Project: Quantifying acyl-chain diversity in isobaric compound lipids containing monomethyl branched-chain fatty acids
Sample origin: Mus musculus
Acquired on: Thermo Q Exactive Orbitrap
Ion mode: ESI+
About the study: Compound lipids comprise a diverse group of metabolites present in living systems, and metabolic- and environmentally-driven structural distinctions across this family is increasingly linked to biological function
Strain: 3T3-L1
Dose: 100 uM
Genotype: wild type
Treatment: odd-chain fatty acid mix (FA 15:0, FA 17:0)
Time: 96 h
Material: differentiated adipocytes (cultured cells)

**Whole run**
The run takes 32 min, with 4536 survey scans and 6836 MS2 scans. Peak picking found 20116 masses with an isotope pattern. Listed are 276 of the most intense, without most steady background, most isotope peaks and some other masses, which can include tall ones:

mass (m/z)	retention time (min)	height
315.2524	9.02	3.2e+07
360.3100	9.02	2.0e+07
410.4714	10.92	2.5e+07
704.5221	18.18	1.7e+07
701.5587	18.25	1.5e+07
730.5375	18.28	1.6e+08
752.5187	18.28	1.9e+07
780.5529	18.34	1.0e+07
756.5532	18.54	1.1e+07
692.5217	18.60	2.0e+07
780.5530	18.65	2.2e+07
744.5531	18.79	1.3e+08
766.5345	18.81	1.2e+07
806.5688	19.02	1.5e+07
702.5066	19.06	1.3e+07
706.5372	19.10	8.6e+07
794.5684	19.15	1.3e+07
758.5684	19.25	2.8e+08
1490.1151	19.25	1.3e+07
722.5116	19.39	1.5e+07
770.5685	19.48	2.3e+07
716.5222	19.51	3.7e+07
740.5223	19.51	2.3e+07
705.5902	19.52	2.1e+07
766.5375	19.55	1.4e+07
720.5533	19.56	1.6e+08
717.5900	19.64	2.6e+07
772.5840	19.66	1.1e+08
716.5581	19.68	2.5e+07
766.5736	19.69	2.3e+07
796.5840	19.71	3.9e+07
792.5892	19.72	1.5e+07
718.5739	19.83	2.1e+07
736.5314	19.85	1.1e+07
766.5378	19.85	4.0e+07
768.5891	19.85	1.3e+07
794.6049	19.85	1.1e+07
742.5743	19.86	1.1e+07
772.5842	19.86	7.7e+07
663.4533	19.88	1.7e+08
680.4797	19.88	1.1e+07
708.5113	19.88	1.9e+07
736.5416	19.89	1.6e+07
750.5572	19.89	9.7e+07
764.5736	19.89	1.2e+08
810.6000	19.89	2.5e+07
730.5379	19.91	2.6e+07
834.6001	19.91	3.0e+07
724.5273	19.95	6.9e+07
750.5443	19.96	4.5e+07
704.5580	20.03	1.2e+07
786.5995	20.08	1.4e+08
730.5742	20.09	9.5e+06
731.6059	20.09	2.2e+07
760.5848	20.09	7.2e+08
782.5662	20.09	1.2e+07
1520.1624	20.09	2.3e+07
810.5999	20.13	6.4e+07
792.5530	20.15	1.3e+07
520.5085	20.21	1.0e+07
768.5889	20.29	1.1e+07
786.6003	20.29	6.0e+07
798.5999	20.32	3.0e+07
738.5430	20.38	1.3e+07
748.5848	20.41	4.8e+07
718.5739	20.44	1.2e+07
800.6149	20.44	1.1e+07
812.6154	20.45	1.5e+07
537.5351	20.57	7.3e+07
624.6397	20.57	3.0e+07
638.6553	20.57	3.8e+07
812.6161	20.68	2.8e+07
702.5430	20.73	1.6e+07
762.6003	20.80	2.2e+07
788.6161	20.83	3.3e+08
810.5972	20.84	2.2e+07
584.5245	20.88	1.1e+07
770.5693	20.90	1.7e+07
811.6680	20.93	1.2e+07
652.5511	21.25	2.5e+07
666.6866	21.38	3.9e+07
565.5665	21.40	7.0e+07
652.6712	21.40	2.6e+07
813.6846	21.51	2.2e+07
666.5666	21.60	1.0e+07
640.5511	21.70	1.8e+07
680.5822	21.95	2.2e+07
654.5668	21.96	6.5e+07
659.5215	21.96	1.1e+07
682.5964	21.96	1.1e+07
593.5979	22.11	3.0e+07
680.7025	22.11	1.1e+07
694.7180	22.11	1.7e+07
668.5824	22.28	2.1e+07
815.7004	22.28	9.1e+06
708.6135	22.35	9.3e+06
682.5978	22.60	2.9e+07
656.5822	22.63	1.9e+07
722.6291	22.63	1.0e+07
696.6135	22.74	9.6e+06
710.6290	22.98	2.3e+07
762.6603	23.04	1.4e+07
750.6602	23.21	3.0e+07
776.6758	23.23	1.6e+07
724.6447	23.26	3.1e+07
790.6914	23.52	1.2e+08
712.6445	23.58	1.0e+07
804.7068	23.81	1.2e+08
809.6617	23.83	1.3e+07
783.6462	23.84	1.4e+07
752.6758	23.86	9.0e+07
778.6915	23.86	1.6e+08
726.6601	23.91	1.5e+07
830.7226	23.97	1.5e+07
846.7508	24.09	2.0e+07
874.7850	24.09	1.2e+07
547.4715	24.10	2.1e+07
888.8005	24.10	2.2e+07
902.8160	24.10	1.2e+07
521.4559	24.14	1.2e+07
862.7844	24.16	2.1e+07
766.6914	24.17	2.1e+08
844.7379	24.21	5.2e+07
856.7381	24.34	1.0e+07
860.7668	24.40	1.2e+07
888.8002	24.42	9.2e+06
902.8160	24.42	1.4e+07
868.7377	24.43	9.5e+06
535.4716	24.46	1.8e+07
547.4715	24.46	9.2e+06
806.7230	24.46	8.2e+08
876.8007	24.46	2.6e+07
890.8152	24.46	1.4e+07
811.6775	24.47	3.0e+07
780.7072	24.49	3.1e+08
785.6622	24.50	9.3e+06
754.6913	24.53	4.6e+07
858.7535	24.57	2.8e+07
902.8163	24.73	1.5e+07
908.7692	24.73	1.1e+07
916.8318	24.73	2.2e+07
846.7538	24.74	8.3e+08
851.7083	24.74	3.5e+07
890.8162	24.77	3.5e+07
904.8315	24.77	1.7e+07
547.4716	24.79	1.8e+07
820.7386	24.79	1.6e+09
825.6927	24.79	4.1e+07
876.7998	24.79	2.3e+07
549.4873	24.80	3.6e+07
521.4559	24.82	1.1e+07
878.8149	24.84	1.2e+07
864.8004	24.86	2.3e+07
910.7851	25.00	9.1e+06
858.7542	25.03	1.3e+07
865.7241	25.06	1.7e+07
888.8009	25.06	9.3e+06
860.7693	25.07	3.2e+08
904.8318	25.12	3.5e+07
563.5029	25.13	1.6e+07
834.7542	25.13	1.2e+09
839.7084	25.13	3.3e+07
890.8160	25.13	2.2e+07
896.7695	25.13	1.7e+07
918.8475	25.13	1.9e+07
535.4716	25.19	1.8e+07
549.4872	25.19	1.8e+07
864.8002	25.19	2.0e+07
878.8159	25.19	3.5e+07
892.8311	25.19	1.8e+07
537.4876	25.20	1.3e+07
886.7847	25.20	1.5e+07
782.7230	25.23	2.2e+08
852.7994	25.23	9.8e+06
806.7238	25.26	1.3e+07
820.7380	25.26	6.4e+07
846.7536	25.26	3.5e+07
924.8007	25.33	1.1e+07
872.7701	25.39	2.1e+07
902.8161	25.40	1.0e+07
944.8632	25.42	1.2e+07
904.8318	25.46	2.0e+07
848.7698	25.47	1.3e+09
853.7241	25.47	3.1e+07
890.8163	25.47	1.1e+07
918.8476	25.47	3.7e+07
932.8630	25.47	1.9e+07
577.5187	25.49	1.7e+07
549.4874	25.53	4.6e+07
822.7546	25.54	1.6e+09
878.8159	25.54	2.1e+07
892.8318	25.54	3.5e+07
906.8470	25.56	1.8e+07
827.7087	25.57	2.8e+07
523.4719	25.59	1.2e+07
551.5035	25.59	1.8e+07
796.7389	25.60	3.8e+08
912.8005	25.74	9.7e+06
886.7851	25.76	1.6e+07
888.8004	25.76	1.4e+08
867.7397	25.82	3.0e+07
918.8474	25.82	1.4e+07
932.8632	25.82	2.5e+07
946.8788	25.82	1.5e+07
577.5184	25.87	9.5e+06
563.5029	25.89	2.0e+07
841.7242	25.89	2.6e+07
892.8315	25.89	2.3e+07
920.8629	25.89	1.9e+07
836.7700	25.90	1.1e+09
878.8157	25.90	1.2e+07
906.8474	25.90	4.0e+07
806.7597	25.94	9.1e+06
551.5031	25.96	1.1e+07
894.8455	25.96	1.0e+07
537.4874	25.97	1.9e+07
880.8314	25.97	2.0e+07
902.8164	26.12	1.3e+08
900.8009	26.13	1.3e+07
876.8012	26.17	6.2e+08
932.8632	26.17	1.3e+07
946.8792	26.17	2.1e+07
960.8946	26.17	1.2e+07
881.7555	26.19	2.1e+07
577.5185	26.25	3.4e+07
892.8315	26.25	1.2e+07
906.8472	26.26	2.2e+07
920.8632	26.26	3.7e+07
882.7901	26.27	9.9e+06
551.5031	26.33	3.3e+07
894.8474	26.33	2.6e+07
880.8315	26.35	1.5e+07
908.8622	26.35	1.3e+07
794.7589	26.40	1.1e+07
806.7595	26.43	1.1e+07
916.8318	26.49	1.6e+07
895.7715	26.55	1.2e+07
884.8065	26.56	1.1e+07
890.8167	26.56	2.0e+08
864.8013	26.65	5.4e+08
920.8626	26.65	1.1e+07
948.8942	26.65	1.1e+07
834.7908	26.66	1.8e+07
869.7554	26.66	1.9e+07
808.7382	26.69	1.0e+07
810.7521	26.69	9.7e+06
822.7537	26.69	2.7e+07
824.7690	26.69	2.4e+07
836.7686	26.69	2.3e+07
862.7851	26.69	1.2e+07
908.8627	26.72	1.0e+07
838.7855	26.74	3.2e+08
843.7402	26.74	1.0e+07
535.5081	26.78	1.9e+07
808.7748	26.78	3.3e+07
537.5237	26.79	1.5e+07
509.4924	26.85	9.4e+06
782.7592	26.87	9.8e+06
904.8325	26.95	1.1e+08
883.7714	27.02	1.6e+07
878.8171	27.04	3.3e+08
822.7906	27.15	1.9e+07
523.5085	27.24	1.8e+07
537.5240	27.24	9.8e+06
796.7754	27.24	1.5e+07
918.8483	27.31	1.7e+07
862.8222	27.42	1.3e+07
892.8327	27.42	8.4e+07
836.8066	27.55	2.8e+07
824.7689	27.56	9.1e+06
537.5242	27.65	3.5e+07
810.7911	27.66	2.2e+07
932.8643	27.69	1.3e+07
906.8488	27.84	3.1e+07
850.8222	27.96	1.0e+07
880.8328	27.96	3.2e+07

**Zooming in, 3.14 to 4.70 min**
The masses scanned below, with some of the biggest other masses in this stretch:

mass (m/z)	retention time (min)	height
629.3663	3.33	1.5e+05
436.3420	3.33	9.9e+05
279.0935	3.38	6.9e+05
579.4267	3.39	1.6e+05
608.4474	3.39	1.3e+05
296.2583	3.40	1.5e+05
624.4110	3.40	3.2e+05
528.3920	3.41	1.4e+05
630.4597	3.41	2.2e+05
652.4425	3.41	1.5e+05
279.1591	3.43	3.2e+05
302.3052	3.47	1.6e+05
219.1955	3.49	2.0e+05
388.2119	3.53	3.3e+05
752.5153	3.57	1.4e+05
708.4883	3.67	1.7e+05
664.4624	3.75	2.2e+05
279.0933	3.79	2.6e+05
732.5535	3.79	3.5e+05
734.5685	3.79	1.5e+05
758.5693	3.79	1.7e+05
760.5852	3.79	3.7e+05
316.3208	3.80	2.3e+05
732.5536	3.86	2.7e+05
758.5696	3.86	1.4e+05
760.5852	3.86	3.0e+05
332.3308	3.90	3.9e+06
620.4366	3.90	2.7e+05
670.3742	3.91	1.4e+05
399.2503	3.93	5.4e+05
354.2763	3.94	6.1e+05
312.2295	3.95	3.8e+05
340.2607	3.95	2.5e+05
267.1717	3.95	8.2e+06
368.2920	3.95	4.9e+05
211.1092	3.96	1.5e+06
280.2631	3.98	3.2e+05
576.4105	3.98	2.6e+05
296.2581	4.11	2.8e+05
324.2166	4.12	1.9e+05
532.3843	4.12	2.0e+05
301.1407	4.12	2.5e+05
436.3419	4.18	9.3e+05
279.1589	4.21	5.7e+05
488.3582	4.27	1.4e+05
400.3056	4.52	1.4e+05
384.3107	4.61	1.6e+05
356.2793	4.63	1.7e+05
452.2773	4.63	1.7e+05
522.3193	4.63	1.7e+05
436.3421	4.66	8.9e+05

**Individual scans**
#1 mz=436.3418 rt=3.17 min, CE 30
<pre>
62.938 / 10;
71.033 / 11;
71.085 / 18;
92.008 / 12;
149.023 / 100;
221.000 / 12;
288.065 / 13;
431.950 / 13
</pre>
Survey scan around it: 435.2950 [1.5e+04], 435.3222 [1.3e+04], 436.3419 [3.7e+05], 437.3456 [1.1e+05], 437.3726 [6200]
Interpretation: Ion formula C26H46NO4+; adduct and structure open. Likely class: Benzene and substituted derivatives.
Candidates for C26H42O4 [M+NH4]+, with the chance of each: Dinonyl phthalate, CCCCCCCCCOC(=O)c1ccccc1C(=O)OCCCCCCCCC: 18%; Octyl decyl phthalate, CCCCCCCCCCOC(=O)c1ccccc1C(=O)OCCCCCCCC: 5%; 2-(6-ethylhexadecan-7-yloxycarbonyl)benzoic acid, CCCCCCCCCC(OC(=O)c1ccccc1C(=O)O)C(CC)CCCCC: 5%; bis(2-ethylheptyl) benzene-1,2-dicarboxylate, CCCCCC(CC)COC(=O)c1ccccc1C(=O)OCC(CC)CCCCC: 4%; 2-(5-ethylhexadecan-6-yloxycarbonyl)benzoic acid, CCCCCCCCCCC(OC(=O)c1ccccc1C(=O)O)C(CC)CCCC: 4%; other: 64%
Annotated peaks: 149.023 = C8H5O3+; 71.085 = C5H11+

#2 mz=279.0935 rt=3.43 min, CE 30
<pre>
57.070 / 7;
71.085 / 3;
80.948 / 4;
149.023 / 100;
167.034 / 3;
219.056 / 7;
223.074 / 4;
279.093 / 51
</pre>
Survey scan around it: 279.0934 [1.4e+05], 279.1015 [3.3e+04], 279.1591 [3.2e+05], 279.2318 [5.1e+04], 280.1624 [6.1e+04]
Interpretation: Best ion formula, uncertain: C18H16OP+. The call may need more than this one scan. Much of the strong signal is not assigned to this ion. The spectrum may be mixed.

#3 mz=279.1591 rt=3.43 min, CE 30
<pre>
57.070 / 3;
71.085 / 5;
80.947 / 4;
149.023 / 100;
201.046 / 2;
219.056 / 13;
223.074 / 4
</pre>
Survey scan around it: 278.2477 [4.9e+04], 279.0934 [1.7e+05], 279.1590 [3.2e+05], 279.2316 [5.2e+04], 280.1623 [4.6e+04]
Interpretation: [M+H]+ of C16H22O4; probably Dibutyl phthalate, CCCCOC(=O)c1ccccc1C(=O)OCCCC or a near isomer. Likely class: Benzene and substituted derivatives.
Annotated peaks: 149.023 = C8H5O3+; 71.085 = C5H11+

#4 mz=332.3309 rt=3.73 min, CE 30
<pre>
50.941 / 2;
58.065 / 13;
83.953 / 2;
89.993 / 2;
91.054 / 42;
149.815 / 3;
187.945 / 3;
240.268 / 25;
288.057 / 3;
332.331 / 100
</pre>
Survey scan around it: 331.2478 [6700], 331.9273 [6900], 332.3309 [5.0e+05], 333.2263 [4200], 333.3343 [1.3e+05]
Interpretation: [M]+ of C23H42N: Benzyl-dimethyl-tetradecylammonium, CCCCCCCCCCCCCC[N+](C)(C)Cc1ccccc1, or an isomer much like it. Likely class: Benzene and substituted derivatives.
Annotated peaks: 332.331 = C23H42N+ (precursor); 240.268 = C16H34N+ (loss of C7H8); 91.054 = C7H7+; 58.065 = C3H8N+

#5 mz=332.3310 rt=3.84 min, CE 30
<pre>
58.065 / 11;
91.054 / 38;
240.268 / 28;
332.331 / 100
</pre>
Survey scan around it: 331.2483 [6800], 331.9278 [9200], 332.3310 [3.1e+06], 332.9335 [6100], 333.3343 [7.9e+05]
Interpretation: Ion formula C23H42N+; adduct and structure open. Likely class: Benzene and substituted derivatives.
Annotated peaks: 332.331 = C23H42N+ (precursor); 240.268 = C16H34N+ (loss of C7H8); 91.054 = C7H7+; 58.065 = C3H8N+

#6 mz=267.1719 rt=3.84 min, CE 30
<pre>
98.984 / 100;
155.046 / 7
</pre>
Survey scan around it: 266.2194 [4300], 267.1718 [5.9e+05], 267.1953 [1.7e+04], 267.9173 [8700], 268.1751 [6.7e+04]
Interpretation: C12H27O4P, seen as [M+H]+; assigned to Tributyl phosphate, CCCCOP(=O)(OCCCC)OCCCC.
Candidates for C12H27O4P [M+H]+, with the chance of each: Tributyl phosphate, CCCCOP(=O)(OCCCC)OCCCC: 91%; other: 9%
Annotated peaks: 155.046 = C4H12O4P+; 98.984 = H4O4P+

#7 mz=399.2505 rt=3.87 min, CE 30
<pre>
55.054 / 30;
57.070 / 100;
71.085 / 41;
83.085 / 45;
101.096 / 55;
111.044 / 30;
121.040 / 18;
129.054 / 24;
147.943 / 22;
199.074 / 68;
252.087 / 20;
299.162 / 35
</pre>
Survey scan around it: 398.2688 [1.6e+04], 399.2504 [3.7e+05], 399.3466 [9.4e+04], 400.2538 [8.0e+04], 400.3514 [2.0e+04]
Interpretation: C18H39O7P, seen as [M+H]+; assigned to Tri(butoxyethyl)phosphate, CCCCOCCOP(=O)(OCCOCCCC)OCCOCCCC. Likely class: Organic phosphoric acids and derivatives.
Candidates for C18H39O7P [M+H]+, with the chance of each: Tri(butoxyethyl)phosphate, CCCCOCCOP(=O)(OCCOCCCC)OCCOCCCC: 95%; other: 5%
Annotated peaks: 299.162 = C12H28O6P+; 129.054 = C6H9O3+; 111.044 = C6H7O2+; 101.096 = C6H13O+; 83.085 = C6H11+; 71.085 = C5H11+; 57.070 = C4H9+; 55.054 = C4H7+

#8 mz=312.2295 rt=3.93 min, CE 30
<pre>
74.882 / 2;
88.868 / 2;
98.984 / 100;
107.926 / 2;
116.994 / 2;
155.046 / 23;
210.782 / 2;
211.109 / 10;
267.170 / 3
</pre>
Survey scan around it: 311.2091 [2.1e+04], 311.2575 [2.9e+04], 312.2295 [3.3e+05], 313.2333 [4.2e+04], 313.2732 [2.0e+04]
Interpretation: Ion C14H35NO4P+, likely [M+NH4]+ of C14H31O4P; structure open. Likely class: Organic phosphoric acids and derivatives.
Candidates for C14H31O4P [M+NH4]+, with the chance of each: dibutyl hexyl phosphate, CCCCCCOP(=O)(OCCCC)OCCCC: 11%; butyl ethyl octyl phosphate, CCCCCCCCOP(=O)(OCC)OCCCC: 4%; other: 85%
Annotated peaks: 211.109 = C8H20O4P+; 155.046 = C4H12O4P+; 98.984 = H4O4P+

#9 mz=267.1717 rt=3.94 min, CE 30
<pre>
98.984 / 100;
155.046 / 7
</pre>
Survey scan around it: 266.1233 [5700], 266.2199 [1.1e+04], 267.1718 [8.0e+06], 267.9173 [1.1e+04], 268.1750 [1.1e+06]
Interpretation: Likely Tributyl phosphate, CCCCOP(=O)(OCCCC)OCCCC (C12H27O4P, [M+H]+). Likely class: Organic phosphoric acids and derivatives.
Candidates for C12H27O4P [M+H]+, with the chance of each: Tributyl phosphate, CCCCOP(=O)(OCCCC)OCCCC: 75%; Triisobutyl phosphate, CC(C)COP(=O)(OCC(C)C)OCC(C)C: 6%; other: 19%
Annotated peaks: 155.046 = C4H12O4P+; 98.984 = H4O4P+

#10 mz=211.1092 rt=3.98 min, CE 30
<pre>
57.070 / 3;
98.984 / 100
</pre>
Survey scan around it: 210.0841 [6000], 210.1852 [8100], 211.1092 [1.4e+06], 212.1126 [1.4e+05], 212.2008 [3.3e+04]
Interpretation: Tentatively Di-n-butyl phosphate, CCCCOP(=O)(O)OCCCC (C8H19O4P, [M+H]+). Likely class: Organic phosphoric acids and derivatives.
Candidates for C8H19O4P [M+H]+, with the chance of each: Di-n-butyl phosphate, CCCCOP(=O)(O)OCCCC: 62%; bis(2-methylpropyl) hydrogen phosphate, CC(C)COP(=O)(O)OCC(C)C: 5%; other: 33%
Annotated peaks: 98.984 = H4O4P+

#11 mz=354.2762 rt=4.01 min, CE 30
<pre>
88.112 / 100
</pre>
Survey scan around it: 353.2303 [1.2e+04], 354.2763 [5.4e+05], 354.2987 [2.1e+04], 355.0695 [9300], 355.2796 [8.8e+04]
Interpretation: Best ion formula, uncertain: C19H41KNO2+. This ion alone may not settle the call.
Annotated peaks: 88.112 = C5H14N+

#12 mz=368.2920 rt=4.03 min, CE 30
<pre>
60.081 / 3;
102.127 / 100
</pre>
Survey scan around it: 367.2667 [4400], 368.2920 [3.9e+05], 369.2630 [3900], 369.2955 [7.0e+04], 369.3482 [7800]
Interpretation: Small ions: 102.127 C6H16N+. Candidate ion formulas, none certain: C18H43NO4P+ 0.10. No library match.

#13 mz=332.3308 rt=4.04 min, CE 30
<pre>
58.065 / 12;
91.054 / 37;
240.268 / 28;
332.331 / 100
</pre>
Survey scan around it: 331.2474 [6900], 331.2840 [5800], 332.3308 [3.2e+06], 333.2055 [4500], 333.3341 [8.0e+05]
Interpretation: Ion formula C23H42N+; adduct and structure open. Likely class: Benzene and substituted derivatives.
Annotated peaks: 332.331 = C23H42N+ (precursor); 240.268 = C16H34N+ (loss of C7H8); 91.054 = C7H7+; 58.065 = C3H8N+

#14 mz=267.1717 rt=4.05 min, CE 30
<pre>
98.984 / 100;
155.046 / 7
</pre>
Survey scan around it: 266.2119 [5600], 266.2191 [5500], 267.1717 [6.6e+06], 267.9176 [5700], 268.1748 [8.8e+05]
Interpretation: C12H27O4P, seen as [M+H]+; assigned to Tributyl phosphate, CCCCOP(=O)(OCCCC)OCCCC. Likely class: Organic phosphoric acids and derivatives.
Candidates for C12H27O4P [M+H]+, with the chance of each: Tributyl phosphate, CCCCOP(=O)(OCCCC)OCCCC: 91%; other: 9%
Annotated peaks: 155.046 = C4H12O4P+; 98.984 = H4O4P+

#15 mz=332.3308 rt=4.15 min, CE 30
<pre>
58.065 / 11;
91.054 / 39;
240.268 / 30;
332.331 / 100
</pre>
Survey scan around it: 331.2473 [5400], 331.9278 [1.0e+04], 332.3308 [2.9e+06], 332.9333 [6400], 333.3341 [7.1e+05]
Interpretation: Ion formula C23H42N+; adduct and structure open. Likely class: Benzene and substituted derivatives.
Annotated peaks: 332.331 = C23H42N+ (precursor); 240.268 = C16H34N+ (loss of C7H8); 91.054 = C7H7+; 58.065 = C3H8N+

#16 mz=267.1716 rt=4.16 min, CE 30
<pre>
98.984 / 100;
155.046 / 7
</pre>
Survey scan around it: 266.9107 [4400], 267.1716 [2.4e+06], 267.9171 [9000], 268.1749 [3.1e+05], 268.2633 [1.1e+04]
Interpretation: C12H27O4P, seen as [M+H]+; assigned to Tributyl phosphate, CCCCOP(=O)(OCCCC)OCCCC. Likely class: Organic phosphoric acids and derivatives.
Candidates for C12H27O4P [M+H]+, with the chance of each: Tributyl phosphate, CCCCOP(=O)(OCCCC)OCCCC: 91%; other: 9%
Annotated peaks: 155.046 = C4H12O4P+; 98.984 = H4O4P+

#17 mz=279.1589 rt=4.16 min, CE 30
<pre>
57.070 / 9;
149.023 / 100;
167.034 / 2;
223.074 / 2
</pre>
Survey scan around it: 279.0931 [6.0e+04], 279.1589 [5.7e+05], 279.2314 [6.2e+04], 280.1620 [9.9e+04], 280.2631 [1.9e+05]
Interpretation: Tentatively MEHP, CCCCC(CC)COC(=O)c1ccccc1C(=O)O (C16H22O4, [M+H]+). Likely class: Benzene and substituted derivatives.
Candidates for C16H22O4 [M+H]+, with the chance of each: MEHP, CCCCC(CC)COC(=O)c1ccccc1C(=O)O: 66%; Octyl hydrogen phthalate, CCCCCCCCOC(=O)c1ccccc1C(=O)O: 4%; other: 30%
Annotated peaks: 149.023 = C8H5O3+; 57.070 = C4H9+

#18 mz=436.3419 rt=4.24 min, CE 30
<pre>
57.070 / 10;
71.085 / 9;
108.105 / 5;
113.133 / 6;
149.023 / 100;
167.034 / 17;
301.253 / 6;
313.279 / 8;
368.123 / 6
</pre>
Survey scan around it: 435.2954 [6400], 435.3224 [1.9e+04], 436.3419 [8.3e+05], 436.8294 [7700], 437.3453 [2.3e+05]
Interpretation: Ion C26H46NO4+, likely [M+NH4]+ of C26H42O4; structure open. Likely class: Benzene and substituted derivatives.
Candidates for C26H42O4 [M+NH4]+, with the chance of each: Dinonyl phthalate, CCCCCCCCCOC(=O)c1ccccc1C(=O)OCCCCCCCCC: 11%; Octyl decyl phthalate, CCCCCCCCCCOC(=O)c1ccccc1C(=O)OCCCCCCCC: 5%; 1-O-heptyl 2-O-undecyl benzene-1,2-dicarboxylate, CCCCCCCCCCCOC(=O)c1ccccc1C(=O)OCCCCCCC: 4%; bis(2-ethylheptyl) benzene-1,2-dicarboxylate, CCCCCC(CC)COC(=O)c1ccccc1C(=O)OCC(CC)CCCCC: 3%; other: 77%
Annotated peaks: 167.034 = C8H7O4+; 149.023 = C8H5O3+; 113.133 = C8H17+; 71.085 = C5H11+; 57.070 = C4H9+

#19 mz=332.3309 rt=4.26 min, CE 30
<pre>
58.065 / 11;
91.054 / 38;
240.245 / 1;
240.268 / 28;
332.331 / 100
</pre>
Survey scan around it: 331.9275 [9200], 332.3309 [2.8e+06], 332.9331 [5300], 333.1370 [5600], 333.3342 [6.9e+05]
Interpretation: Ion formula C23H42N+; adduct and structure open. Likely class: Benzene and substituted derivatives.
Annotated peaks: 332.331 = C23H42N+ (precursor); 240.268 = C16H34N+ (loss of C7H8); 91.054 = C7H7+; 58.065 = C3H8N+

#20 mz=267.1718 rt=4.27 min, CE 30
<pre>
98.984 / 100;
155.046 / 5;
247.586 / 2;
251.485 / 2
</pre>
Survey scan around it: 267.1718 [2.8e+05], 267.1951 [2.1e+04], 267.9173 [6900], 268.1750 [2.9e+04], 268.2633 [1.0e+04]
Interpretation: Likely Tributyl phosphate, CCCCOP(=O)(OCCCC)OCCCC (C12H27O4P, [M+H]+). Likely class: Organic phosphoric acids and derivatives.
Candidates for C12H27O4P [M+H]+, with the chance of each: Tributyl phosphate, CCCCOP(=O)(OCCCC)OCCCC: 75%; Triisobutyl phosphate, CC(C)COP(=O)(OCC(C)C)OCC(C)C: 6%; other: 19%
Annotated peaks: 155.046 = C4H12O4P+; 98.984 = H4O4P+

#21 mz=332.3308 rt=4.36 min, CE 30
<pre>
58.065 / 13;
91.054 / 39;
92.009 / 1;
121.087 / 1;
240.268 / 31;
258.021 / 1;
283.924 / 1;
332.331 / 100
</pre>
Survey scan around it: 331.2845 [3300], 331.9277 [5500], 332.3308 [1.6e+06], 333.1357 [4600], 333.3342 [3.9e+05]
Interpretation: Ion formula C23H42N+; adduct and structure open. Likely class: Benzene and substituted derivatives.
Annotated peaks: 332.331 = C23H42N+ (precursor); 240.268 = C16H34N+ (loss of C7H8); 91.054 = C7H7+; 58.065 = C3H8N+

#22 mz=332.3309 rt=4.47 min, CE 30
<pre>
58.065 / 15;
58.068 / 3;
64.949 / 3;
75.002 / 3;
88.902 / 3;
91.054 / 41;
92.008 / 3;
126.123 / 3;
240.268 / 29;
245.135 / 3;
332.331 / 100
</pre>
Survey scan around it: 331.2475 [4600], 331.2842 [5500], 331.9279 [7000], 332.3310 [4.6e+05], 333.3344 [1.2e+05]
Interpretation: [M]+ of C23H42N: Benzyl-dimethyl-tetradecylammonium, CCCCCCCCCCCCCC[N+](C)(C)Cc1ccccc1, or an isomer much like it. Likely class: Benzene and substituted derivatives.
Annotated peaks: 332.331 = C23H42N+ (precursor); 240.268 = C16H34N+ (loss of C7H8); 91.054 = C7H7+; 58.065 = C3H8N+

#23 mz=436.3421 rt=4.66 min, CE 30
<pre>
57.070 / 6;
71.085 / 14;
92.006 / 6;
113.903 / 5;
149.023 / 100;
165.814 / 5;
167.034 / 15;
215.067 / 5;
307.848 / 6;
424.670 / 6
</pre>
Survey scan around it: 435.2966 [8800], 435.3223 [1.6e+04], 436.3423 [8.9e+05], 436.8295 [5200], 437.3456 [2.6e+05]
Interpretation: Ion C26H46NO4+, likely [M+NH4]+ of C26H42O4; structure open. Likely class: Benzene and substituted derivatives.
Candidates for C26H42O4 [M+NH4]+, with the chance of each: Dinonyl phthalate, CCCCCCCCCOC(=O)c1ccccc1C(=O)OCCCCCCCCC: 11%; Octyl decyl phthalate, CCCCCCCCCCOC(=O)c1ccccc1C(=O)OCCCCCCCC: 5%; 1-O-heptyl 2-O-undecyl benzene-1,2-dicarboxylate, CCCCCCCCCCCOC(=O)c1ccccc1C(=O)OCCCCCCC: 4%; bis(2-ethylheptyl) benzene-1,2-dicarboxylate, CCCCCC(CC)COC(=O)c1ccccc1C(=O)OCC(CC)CCCCC: 3%; other: 77%
Annotated peaks: 167.034 = C8H7O4+; 149.023 = C8H5O3+; 71.085 = C5H11+; 57.070 = C4H9+

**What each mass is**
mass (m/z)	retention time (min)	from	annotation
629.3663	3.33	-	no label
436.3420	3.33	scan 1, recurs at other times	C26H46NO4+ (perhaps background, or a peak's tail)
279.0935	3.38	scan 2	tentatively C18H16OP+ (the spectrum may be mixed)
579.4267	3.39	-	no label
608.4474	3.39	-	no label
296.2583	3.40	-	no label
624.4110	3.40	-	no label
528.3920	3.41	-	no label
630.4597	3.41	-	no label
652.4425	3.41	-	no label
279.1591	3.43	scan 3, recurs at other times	likely Dibutyl phthalate or an isomer, C16H22O4 [M+H]+, usually a lab contaminant (perhaps background, or a peak's tail)
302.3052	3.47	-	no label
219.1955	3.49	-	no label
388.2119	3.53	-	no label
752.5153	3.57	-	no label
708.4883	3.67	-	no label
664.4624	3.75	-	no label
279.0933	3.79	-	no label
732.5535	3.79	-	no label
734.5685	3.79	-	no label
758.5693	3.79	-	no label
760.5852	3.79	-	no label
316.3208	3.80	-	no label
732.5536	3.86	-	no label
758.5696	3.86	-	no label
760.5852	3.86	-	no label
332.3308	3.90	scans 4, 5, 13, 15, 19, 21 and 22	Benzyl-dimethyl-tetradecylammonium or an isomer, C23H42N [M]+, usually a lab contaminant
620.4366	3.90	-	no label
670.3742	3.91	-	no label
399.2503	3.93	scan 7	Tri(butoxyethyl)phosphate, C18H39O7P [M+H]+, usually a lab contaminant
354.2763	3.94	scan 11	tentatively C19H41KNO2+
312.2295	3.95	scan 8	probably C14H31O4P [M+NH4]+
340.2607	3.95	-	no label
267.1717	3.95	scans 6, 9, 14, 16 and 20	Tributyl phosphate, C12H27O4P [M+H]+, usually a lab contaminant
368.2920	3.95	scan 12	no label
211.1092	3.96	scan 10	tentatively Di-n-butyl phosphate, C8H19O4P [M+H]+, usually a lab contaminant
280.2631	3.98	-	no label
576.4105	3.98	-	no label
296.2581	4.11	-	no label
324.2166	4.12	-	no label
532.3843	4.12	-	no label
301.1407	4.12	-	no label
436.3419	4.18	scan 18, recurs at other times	probably C26H42O4 [M+NH4]+ (perhaps background, or a peak's tail)
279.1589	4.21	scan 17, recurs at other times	tentatively MEHP, C16H22O4 [M+H]+, usually a lab contaminant (perhaps background, or a peak's tail)
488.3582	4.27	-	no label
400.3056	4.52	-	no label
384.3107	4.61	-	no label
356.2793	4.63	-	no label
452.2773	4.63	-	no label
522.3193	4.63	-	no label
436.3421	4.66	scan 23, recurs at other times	probably C26H42O4 [M+NH4]+ (perhaps background, or a peak's tail)